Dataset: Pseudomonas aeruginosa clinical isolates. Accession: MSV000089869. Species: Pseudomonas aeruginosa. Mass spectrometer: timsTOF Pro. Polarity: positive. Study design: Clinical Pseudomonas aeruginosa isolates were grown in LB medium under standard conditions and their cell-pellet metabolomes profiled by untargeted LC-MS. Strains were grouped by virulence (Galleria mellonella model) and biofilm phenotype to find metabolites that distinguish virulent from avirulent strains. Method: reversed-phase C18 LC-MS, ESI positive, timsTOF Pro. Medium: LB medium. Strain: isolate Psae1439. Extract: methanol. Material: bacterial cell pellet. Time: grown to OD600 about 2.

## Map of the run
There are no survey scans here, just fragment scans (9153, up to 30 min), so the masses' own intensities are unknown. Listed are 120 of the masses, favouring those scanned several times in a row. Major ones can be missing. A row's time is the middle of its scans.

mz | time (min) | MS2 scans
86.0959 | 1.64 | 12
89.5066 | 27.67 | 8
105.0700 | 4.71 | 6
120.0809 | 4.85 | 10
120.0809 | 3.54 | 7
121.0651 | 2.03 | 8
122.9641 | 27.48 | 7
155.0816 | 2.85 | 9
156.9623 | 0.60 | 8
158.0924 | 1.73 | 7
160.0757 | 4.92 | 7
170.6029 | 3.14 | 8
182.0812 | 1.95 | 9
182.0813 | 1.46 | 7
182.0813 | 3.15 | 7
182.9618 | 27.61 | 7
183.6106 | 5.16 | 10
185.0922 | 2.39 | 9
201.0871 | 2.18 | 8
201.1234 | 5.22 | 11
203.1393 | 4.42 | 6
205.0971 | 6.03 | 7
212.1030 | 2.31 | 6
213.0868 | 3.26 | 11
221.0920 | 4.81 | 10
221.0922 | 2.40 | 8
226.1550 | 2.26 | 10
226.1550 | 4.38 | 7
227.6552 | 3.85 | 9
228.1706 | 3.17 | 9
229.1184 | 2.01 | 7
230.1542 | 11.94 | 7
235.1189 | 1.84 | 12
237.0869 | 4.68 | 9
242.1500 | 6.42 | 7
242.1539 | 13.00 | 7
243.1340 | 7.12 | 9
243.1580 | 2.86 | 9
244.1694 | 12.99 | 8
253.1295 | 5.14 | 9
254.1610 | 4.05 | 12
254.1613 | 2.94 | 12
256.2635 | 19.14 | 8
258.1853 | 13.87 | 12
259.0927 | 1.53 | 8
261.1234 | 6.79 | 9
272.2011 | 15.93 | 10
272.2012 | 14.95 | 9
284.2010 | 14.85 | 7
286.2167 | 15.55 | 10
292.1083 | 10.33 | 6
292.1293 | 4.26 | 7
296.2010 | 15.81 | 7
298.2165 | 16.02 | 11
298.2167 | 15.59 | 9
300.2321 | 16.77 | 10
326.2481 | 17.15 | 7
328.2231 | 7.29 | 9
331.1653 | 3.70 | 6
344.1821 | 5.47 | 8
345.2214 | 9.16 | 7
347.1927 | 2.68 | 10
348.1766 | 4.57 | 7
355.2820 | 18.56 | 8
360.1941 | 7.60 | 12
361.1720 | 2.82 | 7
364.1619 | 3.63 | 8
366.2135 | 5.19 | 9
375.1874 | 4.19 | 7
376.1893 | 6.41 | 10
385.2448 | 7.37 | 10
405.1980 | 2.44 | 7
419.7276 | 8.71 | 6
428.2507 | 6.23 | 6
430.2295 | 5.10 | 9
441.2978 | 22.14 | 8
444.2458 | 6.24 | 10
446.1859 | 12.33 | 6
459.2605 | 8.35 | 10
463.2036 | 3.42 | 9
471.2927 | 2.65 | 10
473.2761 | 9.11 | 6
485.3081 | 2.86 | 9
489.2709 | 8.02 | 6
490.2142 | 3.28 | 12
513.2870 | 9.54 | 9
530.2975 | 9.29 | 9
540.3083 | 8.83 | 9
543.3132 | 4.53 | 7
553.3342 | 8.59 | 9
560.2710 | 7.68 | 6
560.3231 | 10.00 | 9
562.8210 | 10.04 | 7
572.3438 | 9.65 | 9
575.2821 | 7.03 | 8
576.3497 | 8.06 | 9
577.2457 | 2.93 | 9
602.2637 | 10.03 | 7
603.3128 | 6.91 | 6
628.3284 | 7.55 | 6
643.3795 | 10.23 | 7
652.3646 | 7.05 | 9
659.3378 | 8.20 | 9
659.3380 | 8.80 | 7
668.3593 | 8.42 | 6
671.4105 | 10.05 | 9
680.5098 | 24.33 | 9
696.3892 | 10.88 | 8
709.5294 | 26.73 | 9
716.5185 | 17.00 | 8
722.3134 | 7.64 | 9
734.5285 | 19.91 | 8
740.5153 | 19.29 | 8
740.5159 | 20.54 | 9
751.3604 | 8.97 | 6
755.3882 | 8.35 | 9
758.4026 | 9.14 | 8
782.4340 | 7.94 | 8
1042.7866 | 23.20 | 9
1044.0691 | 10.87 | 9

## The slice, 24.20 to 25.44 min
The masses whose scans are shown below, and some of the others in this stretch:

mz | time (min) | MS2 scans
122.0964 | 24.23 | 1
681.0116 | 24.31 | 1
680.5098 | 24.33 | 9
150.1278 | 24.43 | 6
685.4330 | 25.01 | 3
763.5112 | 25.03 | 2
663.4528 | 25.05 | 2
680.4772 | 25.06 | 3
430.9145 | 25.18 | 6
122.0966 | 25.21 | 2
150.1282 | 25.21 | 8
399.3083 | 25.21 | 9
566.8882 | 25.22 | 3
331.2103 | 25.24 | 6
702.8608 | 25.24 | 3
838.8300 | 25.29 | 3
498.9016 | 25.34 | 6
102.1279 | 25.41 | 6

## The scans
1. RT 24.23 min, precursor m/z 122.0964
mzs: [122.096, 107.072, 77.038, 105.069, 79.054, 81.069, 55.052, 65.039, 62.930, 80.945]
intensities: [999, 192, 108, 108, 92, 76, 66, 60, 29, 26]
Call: The ion is C8H12N+. Estimated probability 1.00. Likely class: Benzene and substituted derivatives.
Assigned peaks:
  65.039 C5H5+ (C3H7N lost)
  77.038 C6H5+ (C2H7N lost)
  79.054 C6H7+ (C2H5N lost)
  81.069 C6H9+ (C2H3N lost)
  105.069 C8H9+ (NH3 lost)
  107.072 C7H9N+•
  122.096 precursor

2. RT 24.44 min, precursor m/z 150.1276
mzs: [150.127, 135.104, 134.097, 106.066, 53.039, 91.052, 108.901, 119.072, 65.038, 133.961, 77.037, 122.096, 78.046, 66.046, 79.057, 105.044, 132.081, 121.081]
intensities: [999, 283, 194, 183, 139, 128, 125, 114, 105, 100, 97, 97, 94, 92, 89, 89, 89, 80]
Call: The ion is C10H16N+. Estimated probability 0.99.
Assigned peaks:
  53.039 C4H5+ (C6H11N lost)
  65.038 C5H5+ (C5H11N lost)
  78.046 C6H6+•
  106.066 C7H8N+ (C3H8 lost)
  122.096 C8H12N+ (C2H4 lost)
  134.097 C9H12N+ (CH4 lost)
  135.104 C9H13N+•
  150.127 precursor

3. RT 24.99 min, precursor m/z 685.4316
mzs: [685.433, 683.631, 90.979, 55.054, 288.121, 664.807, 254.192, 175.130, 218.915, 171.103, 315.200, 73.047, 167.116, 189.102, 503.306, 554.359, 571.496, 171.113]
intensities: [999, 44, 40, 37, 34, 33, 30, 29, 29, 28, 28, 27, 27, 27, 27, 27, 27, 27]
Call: Best ion formula, uncertain: C42H63NaO4P+. Another ion of the same compound would help confirm this.

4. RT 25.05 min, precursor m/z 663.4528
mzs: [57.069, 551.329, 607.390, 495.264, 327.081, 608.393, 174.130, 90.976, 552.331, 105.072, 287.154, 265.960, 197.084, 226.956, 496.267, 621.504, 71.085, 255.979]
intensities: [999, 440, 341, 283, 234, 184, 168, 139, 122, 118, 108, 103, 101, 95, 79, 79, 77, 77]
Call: Tentatively Tris(2,4-di-tert-butylphenyl)phosphate, CC(C)(C)c1ccc(OP(=O)(Oc2ccc(C(C)(C)C)cc2C(C)(C)C)Oc2ccc(C(C)(C)C)cc2C(C)(C)C)c(C(C)(C)C)c1 or a related isomer (C42H63O4P, [M+H]+). Estimated probability 0.58. Likely class: Organic phosphoric acids and derivatives.
Assigned peaks:
  57.069 C4H9+
  71.085 C5H11+
  495.264 C30H40O4P+
  551.329 C34H48O4P+
  607.390 C38H56O4P+ (C4H8 lost)
Chance of each structure for C42H63O4P [M+H]+:
  0.10 Tris(2,4-di-tert-butylphenyl)phosphate, CC(C)(C)c1ccc(OP(=O)(Oc2ccc(C(C)(C)C)cc2C(C)(C)C)Oc2ccc(C(C)(C)C)cc2C(C)(C)C)c(C(C)(C)C)c1
  0.90 other

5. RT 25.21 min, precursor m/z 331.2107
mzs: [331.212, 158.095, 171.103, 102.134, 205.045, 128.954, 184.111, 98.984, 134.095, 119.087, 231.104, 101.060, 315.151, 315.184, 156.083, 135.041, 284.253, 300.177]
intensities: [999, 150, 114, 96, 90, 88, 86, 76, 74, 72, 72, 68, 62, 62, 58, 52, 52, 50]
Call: By mass alone: 171.103 C9H15O3+, 101.060 C5H9O2+.

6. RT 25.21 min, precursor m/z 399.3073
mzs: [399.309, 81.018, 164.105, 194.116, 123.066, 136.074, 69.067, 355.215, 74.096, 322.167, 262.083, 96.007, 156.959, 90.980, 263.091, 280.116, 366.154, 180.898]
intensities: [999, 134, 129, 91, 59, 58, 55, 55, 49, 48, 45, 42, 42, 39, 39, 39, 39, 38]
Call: By mass alone: 74.096 C4H12N+.

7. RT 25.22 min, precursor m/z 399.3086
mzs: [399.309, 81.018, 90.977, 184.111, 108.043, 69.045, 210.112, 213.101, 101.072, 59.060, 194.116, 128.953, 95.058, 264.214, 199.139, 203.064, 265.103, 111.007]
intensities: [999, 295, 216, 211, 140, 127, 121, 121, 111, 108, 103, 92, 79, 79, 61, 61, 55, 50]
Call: By mass alone: 111.007 C5H3O3+, 101.072 C4H9N2O+, 69.045 C3H5N2+, 59.060 C2H7N2+.

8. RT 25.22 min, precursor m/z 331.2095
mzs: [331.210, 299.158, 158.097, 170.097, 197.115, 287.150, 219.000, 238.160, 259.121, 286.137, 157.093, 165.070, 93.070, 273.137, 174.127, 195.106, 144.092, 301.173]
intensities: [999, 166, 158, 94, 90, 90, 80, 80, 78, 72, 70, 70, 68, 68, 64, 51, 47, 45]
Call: By mass alone: 93.070 C7H9+.

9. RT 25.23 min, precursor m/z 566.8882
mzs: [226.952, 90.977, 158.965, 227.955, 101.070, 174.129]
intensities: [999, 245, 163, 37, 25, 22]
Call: Reads as salt cluster ion. Estimated probability 0.80.

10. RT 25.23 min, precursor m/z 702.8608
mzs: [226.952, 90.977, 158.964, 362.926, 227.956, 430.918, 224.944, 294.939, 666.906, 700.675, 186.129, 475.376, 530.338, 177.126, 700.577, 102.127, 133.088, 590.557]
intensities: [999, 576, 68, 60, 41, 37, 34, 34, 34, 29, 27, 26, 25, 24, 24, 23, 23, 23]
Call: Reads as salt cluster ion. This scan alone may not settle the call. Estimated probability 0.76.

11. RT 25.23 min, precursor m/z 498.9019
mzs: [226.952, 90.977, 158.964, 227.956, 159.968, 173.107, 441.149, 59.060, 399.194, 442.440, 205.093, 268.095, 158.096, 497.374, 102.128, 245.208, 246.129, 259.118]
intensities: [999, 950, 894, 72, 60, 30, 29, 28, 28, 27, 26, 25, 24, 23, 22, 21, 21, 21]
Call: Reads as salt cluster ion. Estimated probability 0.96.

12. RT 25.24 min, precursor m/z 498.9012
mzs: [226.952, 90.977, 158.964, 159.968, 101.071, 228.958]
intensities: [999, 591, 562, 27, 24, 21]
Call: Reads as salt cluster ion. Estimated probability 0.96.

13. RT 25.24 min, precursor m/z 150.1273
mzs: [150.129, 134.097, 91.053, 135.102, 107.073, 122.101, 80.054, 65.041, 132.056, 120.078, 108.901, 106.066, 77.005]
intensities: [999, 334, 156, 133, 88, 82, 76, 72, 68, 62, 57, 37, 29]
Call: The ion is C10H16N+. This scan alone may not settle the call.

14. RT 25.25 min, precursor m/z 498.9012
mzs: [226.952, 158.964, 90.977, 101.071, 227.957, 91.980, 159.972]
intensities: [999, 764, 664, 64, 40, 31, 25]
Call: Reads as salt cluster ion. Estimated probability 0.96.

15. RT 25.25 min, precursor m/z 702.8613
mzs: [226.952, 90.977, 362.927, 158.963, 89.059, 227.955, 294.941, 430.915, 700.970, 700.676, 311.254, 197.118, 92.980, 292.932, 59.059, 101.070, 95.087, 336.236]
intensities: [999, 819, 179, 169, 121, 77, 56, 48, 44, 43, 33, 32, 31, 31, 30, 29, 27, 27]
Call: Reads as salt cluster ion. This scan alone may not settle the call. Estimated probability 0.76.

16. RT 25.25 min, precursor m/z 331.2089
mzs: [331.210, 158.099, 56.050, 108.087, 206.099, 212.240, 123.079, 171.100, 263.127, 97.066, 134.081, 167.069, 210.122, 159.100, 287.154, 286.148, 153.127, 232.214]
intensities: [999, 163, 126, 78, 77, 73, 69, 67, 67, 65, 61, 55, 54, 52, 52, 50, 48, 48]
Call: By mass alone: 56.050 C3H6N+.

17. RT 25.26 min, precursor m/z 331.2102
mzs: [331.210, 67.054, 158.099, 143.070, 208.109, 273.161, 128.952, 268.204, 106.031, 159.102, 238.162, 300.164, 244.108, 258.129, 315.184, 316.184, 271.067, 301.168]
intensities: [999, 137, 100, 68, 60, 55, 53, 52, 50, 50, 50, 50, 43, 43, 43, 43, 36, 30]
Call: By mass alone: 67.054 C5H7+.

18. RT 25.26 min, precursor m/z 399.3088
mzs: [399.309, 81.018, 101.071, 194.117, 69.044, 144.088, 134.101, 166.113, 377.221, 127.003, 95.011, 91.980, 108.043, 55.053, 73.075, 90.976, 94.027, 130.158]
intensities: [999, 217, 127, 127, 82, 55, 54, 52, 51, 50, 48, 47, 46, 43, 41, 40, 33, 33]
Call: By mass alone: 127.003 C5H3O4+, 101.071 C4H9N2O+, 69.044 C3H5N2+.

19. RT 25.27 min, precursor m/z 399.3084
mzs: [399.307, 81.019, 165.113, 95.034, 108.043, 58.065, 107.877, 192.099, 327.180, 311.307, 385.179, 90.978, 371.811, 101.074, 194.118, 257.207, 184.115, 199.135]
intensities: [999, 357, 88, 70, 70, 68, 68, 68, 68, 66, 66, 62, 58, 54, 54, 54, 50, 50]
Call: By mass alone: 58.065 C3H8N+.

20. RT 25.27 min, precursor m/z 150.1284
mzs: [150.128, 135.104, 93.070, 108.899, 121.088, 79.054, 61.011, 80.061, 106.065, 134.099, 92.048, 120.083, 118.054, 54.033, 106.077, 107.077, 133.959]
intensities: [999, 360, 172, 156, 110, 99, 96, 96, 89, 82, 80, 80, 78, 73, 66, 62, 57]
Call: The ion is C10H16N+. This scan alone may not settle the call. Estimated probability 0.95.
Assigned peaks:
  54.033 C3H4N+ (C7H12 lost)
  79.054 C6H7+ (C4H9N lost)
  93.070 C7H9+ (C3H7N lost)
  106.065 C7H8N+ (C3H8 lost)
  121.088 C8H11N+•
  135.104 C9H13N+•
  150.128 precursor

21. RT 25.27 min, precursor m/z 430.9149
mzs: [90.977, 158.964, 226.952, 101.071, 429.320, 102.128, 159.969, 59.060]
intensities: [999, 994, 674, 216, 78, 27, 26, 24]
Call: Reads as salt cluster ion. Estimated probability 0.84.

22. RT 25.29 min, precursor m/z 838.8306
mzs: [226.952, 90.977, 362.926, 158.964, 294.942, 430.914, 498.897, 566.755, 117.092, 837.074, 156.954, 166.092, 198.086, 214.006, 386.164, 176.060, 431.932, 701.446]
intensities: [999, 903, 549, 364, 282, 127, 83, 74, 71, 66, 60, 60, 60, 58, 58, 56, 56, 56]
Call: By mass alone: 117.092 C6H13O2+.

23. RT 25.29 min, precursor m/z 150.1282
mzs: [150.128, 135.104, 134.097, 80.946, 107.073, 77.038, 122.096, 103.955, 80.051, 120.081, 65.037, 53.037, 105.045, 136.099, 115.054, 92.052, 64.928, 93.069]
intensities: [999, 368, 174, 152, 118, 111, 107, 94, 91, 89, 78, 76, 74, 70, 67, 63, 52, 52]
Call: Best ion formula, uncertain: C10H16N+. Estimated probability 0.81.
Assigned peaks:
  77.038 C6H5+ (C4H11N lost)
  107.073 C7H9N+•
  120.081 C8H10N+ (C2H6 lost)
  122.096 C8H12N+ (C2H4 lost)
  134.097 C9H12N+ (CH4 lost)
  135.104 C9H13N+•
  150.128 precursor

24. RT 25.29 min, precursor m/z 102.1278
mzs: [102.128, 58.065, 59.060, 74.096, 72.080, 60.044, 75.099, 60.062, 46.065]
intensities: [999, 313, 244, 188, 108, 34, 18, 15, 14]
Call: [M+H]+ of C6H15N, probably Triethylamine, CCN(CC)CC. Estimated probability 0.74.
Assigned peaks:
  46.065 C2H8N+ (C4H8 lost)
  58.065 C3H8N+ (C3H8 lost)
  72.080 C4H10N+ (C2H6 lost)
  74.096 C4H12N+ (C2H4 lost)
  102.128 precursor
Chance of each structure for C6H15N [M+H]+:
  0.74 Triethylamine, CCN(CC)CC
  0.26 other

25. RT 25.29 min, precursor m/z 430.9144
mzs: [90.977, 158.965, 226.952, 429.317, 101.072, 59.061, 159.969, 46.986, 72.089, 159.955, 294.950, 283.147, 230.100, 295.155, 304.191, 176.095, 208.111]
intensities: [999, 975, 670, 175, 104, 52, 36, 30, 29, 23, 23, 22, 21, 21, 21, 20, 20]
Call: Reads as salt cluster ion. Estimated probability 0.84.

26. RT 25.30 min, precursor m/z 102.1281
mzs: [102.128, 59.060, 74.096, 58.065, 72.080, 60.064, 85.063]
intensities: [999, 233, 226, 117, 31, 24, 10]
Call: The ion is C6H16N+. Estimated probability 1.00. Likely class: Organonitrogen compounds.
Assigned peaks:
  58.065 C3H8N+ (C3H8 lost)
  72.080 C4H10N+ (C2H6 lost)
  74.096 C4H12N+ (C2H4 lost)
  102.128 precursor

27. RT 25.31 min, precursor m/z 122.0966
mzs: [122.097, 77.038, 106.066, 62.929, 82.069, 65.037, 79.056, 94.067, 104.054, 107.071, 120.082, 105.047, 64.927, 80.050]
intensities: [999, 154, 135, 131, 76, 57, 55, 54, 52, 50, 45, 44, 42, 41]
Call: The ion is C8H12N+. This scan alone may not settle the call.

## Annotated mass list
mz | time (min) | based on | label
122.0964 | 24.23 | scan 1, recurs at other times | C8H12N+ (perhaps background, or a peak's tail)
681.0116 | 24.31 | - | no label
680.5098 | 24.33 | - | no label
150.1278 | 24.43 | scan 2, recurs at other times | C10H16N+ (perhaps background, or a peak's tail)
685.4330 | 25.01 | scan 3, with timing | probably [M+Na]+ of the molecule that gives 663.4528 (tentatively Tris(2,4-di-tert-butylphenyl)phosphate or an isomer), usually a lab contaminant
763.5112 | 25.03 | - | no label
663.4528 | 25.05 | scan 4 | tentatively Tris(2,4-di-tert-butylphenyl)phosphate or an isomer, C42H63O4P [M+H]+, usually a lab contaminant
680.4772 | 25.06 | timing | probably [M+NH4]+ of the molecule that gives 663.4528 (tentatively Tris(2,4-di-tert-butylphenyl)phosphate or an isomer), usually a lab contaminant
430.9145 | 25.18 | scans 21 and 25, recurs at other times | probably a salt cluster ion (perhaps background, or a peak's tail)
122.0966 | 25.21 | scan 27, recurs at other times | probably C8H12N+ (perhaps background, or a peak's tail)
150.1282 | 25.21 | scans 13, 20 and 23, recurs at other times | probably C10H16N+ (perhaps background, or a peak's tail)
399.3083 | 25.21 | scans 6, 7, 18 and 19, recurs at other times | no label (perhaps background, or a peak's tail)
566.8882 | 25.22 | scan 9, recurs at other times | probably a salt cluster ion (perhaps background, or a peak's tail)
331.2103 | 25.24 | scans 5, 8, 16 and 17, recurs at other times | no label (perhaps background, or a peak's tail)
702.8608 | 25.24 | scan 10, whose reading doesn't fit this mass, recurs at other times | no label (perhaps background, or a peak's tail)
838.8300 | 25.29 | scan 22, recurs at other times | no label (perhaps background, or a peak's tail)
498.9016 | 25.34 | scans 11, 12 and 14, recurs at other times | probably a salt cluster ion (perhaps background, or a peak's tail)
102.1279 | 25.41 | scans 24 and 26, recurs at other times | likely Triethylamine, C6H15N [M+H]+, usually a lab contaminant (perhaps background, or a peak's tail)

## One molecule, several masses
- At 25.05 min, 3 masses probably come from one molecule, tentatively Tris(2,4-di-tert-butylphenyl)phosphate or an isomer (C42H63O4P), usually a lab contaminant: 663.4528 [M+H]+, 685.4330 [M+Na]+ and 680.4772 [M+NH4]+.